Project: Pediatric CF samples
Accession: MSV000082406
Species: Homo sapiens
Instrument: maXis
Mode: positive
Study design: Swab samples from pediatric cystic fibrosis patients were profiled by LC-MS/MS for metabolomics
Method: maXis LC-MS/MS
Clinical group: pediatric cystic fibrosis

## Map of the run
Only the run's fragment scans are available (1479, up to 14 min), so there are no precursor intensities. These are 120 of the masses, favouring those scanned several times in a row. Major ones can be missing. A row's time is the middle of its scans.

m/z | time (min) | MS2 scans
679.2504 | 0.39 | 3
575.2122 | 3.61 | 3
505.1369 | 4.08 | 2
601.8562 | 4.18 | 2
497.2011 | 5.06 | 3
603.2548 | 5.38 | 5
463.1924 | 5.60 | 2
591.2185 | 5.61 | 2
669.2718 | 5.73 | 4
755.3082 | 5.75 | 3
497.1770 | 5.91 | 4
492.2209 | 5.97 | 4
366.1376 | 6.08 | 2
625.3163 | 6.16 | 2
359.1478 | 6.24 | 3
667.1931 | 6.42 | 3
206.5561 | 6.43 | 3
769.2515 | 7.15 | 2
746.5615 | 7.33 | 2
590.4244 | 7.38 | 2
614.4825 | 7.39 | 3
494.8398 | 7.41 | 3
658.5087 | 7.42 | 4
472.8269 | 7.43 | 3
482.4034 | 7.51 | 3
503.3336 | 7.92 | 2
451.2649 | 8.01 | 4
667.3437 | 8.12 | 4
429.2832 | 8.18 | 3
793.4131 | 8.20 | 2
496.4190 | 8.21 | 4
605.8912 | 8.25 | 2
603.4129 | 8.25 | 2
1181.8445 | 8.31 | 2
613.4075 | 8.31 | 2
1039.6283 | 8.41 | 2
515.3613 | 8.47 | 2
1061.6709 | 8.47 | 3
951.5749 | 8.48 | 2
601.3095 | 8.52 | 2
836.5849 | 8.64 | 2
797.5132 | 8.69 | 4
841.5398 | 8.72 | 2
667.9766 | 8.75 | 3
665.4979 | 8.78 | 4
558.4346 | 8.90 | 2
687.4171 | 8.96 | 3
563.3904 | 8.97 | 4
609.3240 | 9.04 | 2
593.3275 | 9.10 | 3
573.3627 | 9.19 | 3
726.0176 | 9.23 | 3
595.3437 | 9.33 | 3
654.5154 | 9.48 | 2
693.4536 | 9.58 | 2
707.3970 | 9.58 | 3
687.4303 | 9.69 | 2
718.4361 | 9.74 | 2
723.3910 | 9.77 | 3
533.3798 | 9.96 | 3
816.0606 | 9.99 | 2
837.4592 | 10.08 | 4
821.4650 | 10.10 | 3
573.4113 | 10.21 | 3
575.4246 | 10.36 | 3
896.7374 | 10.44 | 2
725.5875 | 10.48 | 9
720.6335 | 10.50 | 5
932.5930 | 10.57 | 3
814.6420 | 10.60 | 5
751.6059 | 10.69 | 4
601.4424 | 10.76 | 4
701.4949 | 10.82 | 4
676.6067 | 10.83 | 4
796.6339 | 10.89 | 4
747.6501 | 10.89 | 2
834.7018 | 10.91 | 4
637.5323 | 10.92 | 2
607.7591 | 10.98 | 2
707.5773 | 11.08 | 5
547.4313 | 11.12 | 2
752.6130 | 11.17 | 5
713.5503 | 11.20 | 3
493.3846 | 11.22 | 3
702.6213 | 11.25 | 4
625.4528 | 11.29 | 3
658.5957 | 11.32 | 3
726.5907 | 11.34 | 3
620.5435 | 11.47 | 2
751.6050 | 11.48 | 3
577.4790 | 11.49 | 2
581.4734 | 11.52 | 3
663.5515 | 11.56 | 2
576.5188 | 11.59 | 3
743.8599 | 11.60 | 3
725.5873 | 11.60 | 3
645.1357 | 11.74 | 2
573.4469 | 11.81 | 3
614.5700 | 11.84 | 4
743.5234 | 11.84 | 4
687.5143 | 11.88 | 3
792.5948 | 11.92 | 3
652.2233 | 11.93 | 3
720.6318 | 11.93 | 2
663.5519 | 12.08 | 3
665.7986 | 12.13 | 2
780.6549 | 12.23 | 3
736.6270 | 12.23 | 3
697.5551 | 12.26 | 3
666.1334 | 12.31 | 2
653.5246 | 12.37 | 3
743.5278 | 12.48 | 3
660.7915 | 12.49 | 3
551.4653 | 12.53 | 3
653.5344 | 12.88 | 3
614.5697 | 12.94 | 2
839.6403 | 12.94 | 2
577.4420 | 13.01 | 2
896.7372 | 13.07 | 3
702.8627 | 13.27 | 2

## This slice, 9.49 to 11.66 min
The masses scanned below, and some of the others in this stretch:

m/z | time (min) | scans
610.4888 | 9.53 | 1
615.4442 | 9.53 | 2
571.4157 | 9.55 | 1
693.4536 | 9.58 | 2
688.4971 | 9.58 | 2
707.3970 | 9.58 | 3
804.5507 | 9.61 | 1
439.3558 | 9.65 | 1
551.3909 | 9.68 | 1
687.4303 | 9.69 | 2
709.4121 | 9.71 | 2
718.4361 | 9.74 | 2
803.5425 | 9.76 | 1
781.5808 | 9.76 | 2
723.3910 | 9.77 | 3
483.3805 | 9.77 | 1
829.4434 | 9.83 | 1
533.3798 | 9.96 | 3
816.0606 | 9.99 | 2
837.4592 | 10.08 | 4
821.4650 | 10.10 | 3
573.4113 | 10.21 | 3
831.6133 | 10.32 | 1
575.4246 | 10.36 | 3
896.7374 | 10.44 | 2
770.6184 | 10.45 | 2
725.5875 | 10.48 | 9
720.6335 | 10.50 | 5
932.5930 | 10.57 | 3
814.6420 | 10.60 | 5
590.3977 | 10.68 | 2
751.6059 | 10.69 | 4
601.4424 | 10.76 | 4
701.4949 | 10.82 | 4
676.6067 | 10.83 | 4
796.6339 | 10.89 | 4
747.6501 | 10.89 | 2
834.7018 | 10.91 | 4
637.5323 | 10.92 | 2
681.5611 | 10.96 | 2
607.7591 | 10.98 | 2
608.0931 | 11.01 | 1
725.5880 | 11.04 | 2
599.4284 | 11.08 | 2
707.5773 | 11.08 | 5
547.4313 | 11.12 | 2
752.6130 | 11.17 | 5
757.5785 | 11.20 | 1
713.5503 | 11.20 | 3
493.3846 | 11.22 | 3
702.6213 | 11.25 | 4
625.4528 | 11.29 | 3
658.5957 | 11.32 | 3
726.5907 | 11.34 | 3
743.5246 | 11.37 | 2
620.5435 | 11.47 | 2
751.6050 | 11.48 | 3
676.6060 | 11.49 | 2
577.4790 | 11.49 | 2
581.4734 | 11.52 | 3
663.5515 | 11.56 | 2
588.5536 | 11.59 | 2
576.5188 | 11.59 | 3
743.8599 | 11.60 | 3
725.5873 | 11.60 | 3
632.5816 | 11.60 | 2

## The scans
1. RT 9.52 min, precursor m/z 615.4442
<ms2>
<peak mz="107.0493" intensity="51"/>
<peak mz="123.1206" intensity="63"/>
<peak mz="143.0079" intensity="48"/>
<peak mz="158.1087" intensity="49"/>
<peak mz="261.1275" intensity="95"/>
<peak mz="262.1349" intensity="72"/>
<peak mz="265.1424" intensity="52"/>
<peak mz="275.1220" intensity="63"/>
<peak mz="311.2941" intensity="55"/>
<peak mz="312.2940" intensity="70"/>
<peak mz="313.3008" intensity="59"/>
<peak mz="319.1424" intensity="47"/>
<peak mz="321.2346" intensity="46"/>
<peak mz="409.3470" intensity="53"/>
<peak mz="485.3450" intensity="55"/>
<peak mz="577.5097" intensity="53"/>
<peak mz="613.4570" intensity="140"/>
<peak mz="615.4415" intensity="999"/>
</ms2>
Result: Low-mass fragments fit 107.0493 C7H7O+. No confident formula. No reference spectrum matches.

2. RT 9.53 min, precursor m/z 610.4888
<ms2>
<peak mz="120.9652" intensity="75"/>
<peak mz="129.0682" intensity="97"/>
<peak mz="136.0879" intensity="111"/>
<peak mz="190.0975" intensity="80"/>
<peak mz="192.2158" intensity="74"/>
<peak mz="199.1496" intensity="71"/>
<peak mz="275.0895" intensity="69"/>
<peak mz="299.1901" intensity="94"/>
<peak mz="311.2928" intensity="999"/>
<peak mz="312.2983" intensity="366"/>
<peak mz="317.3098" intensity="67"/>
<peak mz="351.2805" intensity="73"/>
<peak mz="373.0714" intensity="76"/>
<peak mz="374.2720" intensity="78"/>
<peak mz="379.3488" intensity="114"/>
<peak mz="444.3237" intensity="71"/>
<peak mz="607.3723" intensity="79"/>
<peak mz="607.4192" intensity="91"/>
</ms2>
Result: No confident formula. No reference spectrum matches.

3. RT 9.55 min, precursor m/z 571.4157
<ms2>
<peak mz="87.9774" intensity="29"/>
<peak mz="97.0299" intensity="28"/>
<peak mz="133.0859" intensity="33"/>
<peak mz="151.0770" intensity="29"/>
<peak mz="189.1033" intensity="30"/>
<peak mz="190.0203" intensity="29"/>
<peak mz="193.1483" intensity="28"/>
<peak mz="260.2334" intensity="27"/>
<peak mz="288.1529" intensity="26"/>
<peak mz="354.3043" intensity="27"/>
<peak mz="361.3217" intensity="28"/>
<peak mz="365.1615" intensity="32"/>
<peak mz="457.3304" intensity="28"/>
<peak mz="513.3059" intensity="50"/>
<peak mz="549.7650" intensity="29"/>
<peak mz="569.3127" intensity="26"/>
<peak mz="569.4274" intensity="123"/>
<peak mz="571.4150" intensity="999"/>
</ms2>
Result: Low-mass fragments fit 133.0859 C6H13O3+. No confident formula. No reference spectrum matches.

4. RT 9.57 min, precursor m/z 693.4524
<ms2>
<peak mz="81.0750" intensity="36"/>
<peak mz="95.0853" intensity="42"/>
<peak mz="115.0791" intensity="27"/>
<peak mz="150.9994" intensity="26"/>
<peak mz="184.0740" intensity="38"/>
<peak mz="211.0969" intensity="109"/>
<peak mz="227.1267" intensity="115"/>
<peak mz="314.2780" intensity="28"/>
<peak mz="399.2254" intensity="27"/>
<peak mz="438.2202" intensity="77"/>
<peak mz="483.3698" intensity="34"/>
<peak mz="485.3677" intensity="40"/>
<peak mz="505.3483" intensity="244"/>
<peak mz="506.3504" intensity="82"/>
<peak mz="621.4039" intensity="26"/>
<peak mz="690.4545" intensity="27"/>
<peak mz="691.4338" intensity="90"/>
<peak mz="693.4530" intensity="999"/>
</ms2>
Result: Tentative composition C37H66NaO10+.

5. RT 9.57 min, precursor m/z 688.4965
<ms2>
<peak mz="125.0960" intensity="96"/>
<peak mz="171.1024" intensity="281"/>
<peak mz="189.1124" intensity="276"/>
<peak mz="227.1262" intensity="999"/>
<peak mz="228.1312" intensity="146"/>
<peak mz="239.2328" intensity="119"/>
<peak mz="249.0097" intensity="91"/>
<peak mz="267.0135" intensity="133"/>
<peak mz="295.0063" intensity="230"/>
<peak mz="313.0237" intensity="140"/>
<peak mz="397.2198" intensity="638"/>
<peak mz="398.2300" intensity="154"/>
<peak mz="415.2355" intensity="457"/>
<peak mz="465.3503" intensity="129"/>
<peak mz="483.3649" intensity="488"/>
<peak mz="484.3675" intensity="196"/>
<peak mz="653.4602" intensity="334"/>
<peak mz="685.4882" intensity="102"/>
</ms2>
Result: Mass differences fit H2O + NH3 to 653.4602. Composition C37H70NO10+; not identified further. A better scan would help confirm this.

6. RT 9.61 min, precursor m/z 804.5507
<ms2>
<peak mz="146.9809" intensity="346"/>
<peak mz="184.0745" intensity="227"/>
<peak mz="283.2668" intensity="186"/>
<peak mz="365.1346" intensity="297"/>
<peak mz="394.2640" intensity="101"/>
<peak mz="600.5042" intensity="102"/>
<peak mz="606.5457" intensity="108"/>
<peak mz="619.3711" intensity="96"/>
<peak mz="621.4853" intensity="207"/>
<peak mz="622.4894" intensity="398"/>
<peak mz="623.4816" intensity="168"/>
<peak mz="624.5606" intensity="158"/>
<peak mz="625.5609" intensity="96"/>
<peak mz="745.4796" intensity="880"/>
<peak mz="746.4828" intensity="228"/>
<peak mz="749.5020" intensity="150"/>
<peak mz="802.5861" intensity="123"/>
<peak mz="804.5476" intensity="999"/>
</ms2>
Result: Mass differences fit C3H9N to 745.4796. Assigned ions: 745.4796 C41H71NaO8P+, 622.4894 C35H70NNaO4P+. A weak lead: PC O-36:5;O, C44H80NO8P, [M+Na]+.

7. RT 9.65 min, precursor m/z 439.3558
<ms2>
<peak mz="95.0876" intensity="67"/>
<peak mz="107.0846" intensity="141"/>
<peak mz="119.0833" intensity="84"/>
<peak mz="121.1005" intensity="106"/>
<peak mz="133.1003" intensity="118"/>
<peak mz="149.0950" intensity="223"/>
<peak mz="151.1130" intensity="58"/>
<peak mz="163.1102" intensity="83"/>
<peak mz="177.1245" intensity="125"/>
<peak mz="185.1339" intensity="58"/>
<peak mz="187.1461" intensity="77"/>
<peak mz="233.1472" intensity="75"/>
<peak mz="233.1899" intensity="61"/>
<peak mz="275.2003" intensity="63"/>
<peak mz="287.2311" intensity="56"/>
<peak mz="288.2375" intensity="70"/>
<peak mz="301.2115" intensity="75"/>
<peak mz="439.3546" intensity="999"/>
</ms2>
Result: Assigned product ions: 149.0950 C10H13O+, 107.0846 C8H11+. Composition C30H47O2+; not identified further.

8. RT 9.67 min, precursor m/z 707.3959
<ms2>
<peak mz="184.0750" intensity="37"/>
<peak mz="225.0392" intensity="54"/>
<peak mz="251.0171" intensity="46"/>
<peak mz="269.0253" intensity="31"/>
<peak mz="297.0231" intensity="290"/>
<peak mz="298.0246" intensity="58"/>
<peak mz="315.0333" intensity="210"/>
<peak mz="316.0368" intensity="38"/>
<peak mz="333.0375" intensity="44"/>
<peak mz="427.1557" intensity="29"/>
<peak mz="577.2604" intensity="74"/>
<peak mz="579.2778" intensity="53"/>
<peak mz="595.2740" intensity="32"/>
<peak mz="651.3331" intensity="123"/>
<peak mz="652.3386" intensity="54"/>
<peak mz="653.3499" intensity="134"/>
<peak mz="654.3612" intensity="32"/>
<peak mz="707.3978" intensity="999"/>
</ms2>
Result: Mass differences fit C4H8 to 651.3331. Candidate ion formulas, none certain: C31H64O15P+ 0.64. Top candidate: [M+H]+ of C31H63O15P. Assuming C31H64O15P+: assigned product ions: 653.3499 C27H58O15P+, 651.3331 C27H56O15P+, 297.0231 C12H9O9+. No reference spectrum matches.

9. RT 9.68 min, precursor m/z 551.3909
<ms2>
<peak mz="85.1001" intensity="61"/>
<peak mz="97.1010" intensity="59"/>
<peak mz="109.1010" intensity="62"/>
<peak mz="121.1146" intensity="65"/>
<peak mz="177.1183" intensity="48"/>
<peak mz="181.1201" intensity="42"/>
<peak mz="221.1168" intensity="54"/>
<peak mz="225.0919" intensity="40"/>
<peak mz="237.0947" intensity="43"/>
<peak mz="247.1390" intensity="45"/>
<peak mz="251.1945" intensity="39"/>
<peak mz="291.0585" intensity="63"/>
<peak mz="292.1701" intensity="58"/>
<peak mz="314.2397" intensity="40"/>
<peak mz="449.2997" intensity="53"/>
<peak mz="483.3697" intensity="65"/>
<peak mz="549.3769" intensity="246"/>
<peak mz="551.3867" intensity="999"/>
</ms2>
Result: Low-mass fragments fit 109.1010 C8H13+, 97.1010 C7H13+. No confident formula. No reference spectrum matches.

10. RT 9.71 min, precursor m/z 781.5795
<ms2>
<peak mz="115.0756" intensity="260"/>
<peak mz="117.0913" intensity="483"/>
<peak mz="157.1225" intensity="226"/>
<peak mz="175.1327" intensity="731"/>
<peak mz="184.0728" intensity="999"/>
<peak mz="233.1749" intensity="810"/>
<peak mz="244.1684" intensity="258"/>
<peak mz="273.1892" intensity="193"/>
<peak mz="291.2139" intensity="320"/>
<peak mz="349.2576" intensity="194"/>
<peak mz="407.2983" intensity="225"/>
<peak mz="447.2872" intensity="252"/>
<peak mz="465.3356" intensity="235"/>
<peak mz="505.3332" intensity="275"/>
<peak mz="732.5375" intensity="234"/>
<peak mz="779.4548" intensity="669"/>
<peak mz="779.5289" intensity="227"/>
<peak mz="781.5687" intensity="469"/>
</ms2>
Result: Low-mass fragments fit 157.1225 C9H17O2+, 117.0913 C6H13O2+, 115.0756 C6H11O2+. No confident formula. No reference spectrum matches.

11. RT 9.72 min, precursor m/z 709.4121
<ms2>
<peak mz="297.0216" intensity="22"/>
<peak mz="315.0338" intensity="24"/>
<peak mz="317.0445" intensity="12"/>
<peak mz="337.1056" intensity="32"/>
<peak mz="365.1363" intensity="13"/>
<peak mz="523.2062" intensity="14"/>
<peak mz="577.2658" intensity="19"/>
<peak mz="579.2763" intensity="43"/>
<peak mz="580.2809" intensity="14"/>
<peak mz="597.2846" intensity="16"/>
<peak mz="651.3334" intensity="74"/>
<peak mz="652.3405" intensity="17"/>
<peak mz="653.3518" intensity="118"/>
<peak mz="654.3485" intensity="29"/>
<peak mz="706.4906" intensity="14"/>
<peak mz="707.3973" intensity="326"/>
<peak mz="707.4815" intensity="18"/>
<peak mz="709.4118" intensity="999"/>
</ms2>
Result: Mass differences fit C4H8 to 653.3518. Candidate ion formulas, none certain: C31H66O15P+ 0.17. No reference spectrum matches.

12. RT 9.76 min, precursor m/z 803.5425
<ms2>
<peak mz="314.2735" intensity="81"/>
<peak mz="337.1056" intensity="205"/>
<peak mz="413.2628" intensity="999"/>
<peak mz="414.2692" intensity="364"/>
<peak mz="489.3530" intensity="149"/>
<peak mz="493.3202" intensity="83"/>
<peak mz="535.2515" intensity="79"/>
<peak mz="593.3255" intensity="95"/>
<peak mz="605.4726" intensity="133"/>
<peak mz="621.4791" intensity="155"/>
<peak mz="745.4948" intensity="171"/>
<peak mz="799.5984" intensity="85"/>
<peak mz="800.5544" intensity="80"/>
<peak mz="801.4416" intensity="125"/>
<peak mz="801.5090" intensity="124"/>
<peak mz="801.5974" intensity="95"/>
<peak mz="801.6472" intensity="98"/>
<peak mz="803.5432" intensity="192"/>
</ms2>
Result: Tentative composition C48H76NaO8+.

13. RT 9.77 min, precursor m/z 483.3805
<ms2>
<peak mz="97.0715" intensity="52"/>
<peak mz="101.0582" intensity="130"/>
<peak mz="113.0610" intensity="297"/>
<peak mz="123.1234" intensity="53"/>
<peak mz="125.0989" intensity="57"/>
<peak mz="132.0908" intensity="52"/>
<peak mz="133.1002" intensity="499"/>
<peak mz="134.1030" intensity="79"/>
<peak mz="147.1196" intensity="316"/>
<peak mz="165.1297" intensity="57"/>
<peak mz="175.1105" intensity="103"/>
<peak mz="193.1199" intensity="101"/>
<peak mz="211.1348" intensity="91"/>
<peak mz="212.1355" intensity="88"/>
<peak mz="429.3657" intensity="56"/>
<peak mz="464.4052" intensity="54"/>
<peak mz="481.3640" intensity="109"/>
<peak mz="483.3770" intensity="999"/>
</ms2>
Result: Low-mass fragments fit 133.1002 C10H13+. No confident formula. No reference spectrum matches.

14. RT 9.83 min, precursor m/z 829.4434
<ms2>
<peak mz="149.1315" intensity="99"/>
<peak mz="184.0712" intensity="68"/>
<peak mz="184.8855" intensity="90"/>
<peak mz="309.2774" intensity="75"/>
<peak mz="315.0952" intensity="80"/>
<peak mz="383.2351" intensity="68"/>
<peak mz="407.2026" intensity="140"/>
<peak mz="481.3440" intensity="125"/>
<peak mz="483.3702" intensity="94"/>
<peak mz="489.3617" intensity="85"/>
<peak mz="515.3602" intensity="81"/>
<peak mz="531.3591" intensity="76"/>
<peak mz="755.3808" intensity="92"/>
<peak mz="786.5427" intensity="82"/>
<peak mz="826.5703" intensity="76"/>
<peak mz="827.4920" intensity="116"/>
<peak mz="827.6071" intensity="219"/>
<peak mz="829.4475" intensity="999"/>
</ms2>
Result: Low-mass fragments fit 149.1315 C11H17+. No confident formula. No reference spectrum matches.

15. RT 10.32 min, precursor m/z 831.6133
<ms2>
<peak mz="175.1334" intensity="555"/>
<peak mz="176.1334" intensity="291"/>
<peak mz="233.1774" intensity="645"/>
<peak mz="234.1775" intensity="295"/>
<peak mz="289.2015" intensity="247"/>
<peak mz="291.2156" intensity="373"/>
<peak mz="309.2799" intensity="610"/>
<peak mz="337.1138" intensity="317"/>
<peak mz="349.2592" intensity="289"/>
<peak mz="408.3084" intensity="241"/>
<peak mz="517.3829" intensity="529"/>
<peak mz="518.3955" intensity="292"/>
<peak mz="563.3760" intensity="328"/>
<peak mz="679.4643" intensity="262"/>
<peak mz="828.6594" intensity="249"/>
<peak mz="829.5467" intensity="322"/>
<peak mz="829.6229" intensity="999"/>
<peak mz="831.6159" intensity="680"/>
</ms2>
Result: No confident formula. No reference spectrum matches.

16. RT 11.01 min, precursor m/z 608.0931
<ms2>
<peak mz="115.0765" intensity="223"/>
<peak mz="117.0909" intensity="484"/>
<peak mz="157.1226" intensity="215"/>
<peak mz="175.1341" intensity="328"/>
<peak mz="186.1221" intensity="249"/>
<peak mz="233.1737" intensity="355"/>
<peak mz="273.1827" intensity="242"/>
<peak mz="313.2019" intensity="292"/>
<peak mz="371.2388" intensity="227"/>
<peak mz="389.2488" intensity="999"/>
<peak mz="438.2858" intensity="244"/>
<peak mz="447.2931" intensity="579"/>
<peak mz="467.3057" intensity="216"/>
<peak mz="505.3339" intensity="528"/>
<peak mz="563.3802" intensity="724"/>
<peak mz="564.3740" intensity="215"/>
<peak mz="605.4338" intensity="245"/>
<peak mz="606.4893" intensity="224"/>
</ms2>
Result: Low-mass fragments fit 157.1226 C9H17O2+, 117.0909 C6H13O2+. No confident formula. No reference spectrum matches.

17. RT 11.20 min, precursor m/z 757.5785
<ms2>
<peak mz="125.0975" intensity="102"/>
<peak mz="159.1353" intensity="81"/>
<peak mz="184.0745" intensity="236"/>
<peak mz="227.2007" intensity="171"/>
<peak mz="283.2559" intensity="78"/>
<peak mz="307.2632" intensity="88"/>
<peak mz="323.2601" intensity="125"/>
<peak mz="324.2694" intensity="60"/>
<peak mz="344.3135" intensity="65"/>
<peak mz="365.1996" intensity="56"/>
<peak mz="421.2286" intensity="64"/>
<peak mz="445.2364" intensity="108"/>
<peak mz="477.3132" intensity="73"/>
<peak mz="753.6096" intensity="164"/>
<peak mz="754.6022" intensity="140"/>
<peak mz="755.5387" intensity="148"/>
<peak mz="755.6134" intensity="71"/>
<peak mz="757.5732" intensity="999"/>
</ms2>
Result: No confident formula. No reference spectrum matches.

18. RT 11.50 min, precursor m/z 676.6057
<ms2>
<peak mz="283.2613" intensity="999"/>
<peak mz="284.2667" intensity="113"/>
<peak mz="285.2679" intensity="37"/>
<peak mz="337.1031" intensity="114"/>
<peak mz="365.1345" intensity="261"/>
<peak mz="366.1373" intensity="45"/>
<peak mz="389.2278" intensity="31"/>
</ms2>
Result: [M+NH4]+ of C39H78O7; probably CCCCCCCCCCCCCCCC(=O)OCCOCCOCCOCCOCCOCCCCCCCCCCCCC or a near isomer.

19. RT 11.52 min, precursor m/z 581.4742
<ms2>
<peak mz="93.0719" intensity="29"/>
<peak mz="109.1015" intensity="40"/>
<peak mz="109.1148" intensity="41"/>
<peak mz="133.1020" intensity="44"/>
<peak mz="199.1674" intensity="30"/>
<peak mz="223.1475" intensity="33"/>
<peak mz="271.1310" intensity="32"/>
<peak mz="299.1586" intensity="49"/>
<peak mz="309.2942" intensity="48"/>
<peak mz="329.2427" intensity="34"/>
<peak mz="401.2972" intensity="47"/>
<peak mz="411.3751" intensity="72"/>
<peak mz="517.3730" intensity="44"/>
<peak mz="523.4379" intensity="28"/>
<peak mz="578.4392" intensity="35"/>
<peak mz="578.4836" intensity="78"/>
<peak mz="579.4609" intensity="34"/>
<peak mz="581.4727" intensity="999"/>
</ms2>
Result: Tentative composition C33H66NaO6+. This ion alone may not settle the call.

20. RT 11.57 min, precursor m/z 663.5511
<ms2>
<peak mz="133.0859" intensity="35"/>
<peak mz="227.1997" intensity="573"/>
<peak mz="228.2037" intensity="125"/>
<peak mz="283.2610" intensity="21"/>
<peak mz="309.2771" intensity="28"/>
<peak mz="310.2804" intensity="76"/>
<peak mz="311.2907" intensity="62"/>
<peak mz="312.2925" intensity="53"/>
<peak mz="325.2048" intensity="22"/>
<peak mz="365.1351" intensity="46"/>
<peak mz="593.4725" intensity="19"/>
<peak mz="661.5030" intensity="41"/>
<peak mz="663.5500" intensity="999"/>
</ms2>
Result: Tentative composition C41H75O6+. A better scan would help confirm this.

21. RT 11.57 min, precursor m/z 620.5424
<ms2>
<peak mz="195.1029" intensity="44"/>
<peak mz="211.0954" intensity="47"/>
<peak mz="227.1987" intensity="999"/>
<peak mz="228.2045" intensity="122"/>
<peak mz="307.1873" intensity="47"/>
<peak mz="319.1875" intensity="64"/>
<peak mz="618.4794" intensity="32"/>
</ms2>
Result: Peaks explained: 227.1987 C14H27O2+, 211.0954 C11H15O4+. [M+NH4]+ of C35H70O7; a weak lead is CCCCCCCCCCCCCOCCOCCOCCOCCOCCOC(=O)CCCCCCCCCCC or something close to it.

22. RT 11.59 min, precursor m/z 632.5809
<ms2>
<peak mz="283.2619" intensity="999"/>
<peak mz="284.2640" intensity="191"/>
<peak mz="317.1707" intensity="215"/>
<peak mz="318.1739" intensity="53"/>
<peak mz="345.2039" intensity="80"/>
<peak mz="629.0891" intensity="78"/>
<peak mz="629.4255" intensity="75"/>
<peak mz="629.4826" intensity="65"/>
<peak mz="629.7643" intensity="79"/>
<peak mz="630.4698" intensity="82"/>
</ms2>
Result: C37H78NO6+; most likely C37H74O6 as [M+NH4]+. No structure assigned.

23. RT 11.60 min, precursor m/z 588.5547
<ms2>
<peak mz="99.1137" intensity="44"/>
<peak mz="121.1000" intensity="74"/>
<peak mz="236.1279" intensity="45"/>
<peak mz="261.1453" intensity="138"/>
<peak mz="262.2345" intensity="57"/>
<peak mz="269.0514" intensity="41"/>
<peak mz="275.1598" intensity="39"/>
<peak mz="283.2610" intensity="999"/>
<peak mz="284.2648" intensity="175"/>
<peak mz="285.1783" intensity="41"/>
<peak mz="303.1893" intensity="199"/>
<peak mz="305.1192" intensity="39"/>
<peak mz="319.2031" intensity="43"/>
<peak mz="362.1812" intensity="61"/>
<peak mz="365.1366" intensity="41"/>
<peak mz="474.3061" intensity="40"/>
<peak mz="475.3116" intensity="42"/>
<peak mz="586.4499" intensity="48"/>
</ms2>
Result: C35H74NO5+; most likely C35H70O5 as [M+NH4]+. No structure assigned. A better scan would help confirm this.
Structure candidates for C35H70O5 [M+NH4]+, most likely first:
- 2-[2-(2-tridecoxyethoxy)ethoxy]ethyl hexadecanoate, CCCCCCCCCCCCCCCC(=O)OCCOCCOCCOCCCCCCCCCCCCC: 42%
- something else: 58%

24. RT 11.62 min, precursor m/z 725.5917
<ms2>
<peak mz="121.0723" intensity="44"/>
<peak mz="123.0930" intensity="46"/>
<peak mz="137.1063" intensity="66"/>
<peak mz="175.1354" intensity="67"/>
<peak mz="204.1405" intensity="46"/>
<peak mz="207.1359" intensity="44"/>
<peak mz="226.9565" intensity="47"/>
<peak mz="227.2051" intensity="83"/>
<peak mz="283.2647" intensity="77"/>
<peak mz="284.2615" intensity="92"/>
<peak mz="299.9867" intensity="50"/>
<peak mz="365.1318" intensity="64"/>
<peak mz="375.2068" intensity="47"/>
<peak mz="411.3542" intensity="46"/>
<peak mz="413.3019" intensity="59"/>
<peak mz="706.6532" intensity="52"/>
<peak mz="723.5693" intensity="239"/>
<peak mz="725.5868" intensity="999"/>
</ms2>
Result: Low-mass fragments fit 137.1063 C8H13N2+. No confident formula. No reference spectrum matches.

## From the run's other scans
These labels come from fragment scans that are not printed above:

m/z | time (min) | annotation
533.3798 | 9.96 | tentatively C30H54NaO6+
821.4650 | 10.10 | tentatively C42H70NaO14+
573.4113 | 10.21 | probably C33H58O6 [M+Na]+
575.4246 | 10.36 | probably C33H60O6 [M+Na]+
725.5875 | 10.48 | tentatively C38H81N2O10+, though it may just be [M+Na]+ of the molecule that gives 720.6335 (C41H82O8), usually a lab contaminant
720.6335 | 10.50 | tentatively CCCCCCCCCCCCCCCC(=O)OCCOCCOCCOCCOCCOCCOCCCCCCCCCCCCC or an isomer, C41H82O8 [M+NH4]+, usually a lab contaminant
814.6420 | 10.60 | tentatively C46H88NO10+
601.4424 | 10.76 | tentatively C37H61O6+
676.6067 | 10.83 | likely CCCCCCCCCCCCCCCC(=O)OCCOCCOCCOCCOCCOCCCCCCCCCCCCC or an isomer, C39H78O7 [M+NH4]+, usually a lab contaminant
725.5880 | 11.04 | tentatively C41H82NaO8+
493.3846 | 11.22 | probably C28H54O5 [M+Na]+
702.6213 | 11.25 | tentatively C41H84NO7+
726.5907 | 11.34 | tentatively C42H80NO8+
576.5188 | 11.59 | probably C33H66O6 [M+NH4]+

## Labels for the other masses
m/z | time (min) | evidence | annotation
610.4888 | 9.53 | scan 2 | not assigned
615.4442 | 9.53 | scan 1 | not assigned
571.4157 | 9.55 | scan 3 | not assigned
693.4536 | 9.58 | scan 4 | tentatively C37H66NaO10+
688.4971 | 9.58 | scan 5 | probably C37H70NO10+
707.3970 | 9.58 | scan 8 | not assigned
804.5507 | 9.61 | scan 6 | tentatively PC O-36:5;O, C44H80NO8P [M+Na]+
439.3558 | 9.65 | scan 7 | probably C30H47O2+
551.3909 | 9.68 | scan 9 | not assigned
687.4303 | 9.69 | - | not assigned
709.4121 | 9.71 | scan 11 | not assigned
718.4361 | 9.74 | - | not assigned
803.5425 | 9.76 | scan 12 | tentatively C48H76NaO8+
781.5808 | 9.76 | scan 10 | not assigned
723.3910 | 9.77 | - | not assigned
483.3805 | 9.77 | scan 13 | not assigned
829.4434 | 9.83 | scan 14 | not assigned
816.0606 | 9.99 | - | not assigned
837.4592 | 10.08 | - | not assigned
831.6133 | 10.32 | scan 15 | not assigned
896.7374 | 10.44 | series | likely an ethoxylated polymer, one of a series with steps of C2H4O
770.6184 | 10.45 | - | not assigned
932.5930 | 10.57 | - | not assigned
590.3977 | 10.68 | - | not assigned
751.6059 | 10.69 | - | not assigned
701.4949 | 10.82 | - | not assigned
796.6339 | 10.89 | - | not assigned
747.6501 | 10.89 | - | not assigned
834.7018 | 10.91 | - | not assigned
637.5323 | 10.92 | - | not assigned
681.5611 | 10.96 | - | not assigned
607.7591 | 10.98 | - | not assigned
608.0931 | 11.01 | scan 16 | not assigned
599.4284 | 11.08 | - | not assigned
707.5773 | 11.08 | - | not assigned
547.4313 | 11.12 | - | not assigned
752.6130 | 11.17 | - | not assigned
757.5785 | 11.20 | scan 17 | not assigned
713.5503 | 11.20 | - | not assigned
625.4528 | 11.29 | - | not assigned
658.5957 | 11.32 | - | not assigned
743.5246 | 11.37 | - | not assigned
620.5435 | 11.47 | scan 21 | tentatively CCCCCCCCCCCCCOCCOCCOCCOCCOCCOC(=O)CCCCCCCCCCC or an isomer, C35H70O7 [M+NH4]+, usually a lab contaminant
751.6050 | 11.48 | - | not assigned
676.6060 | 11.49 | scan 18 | likely CCCCCCCCCCCCCCCC(=O)OCCOCCOCCOCCOCCOCCCCCCCCCCCCC or an isomer, C39H78O7 [M+NH4]+, usually a lab contaminant
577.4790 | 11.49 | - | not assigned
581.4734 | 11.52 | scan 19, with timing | probably [M+Na]+ of the molecule that gives 576.5188 (C33H66O6)
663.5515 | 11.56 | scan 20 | tentatively C41H75O6+
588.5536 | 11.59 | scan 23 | probably C35H70O5 [M+NH4]+, in a PEG-type series, so probably a contaminant
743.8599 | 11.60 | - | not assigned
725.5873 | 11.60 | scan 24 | not assigned
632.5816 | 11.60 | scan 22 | probably C37H74O6 [M+NH4]+, in a PEG-type series, so probably a contaminant

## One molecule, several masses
- At 11.59 min, 2 masses probably come from one molecule, C33H66O6: 576.5188 [M+NH4]+ and 581.4734 [M+Na]+.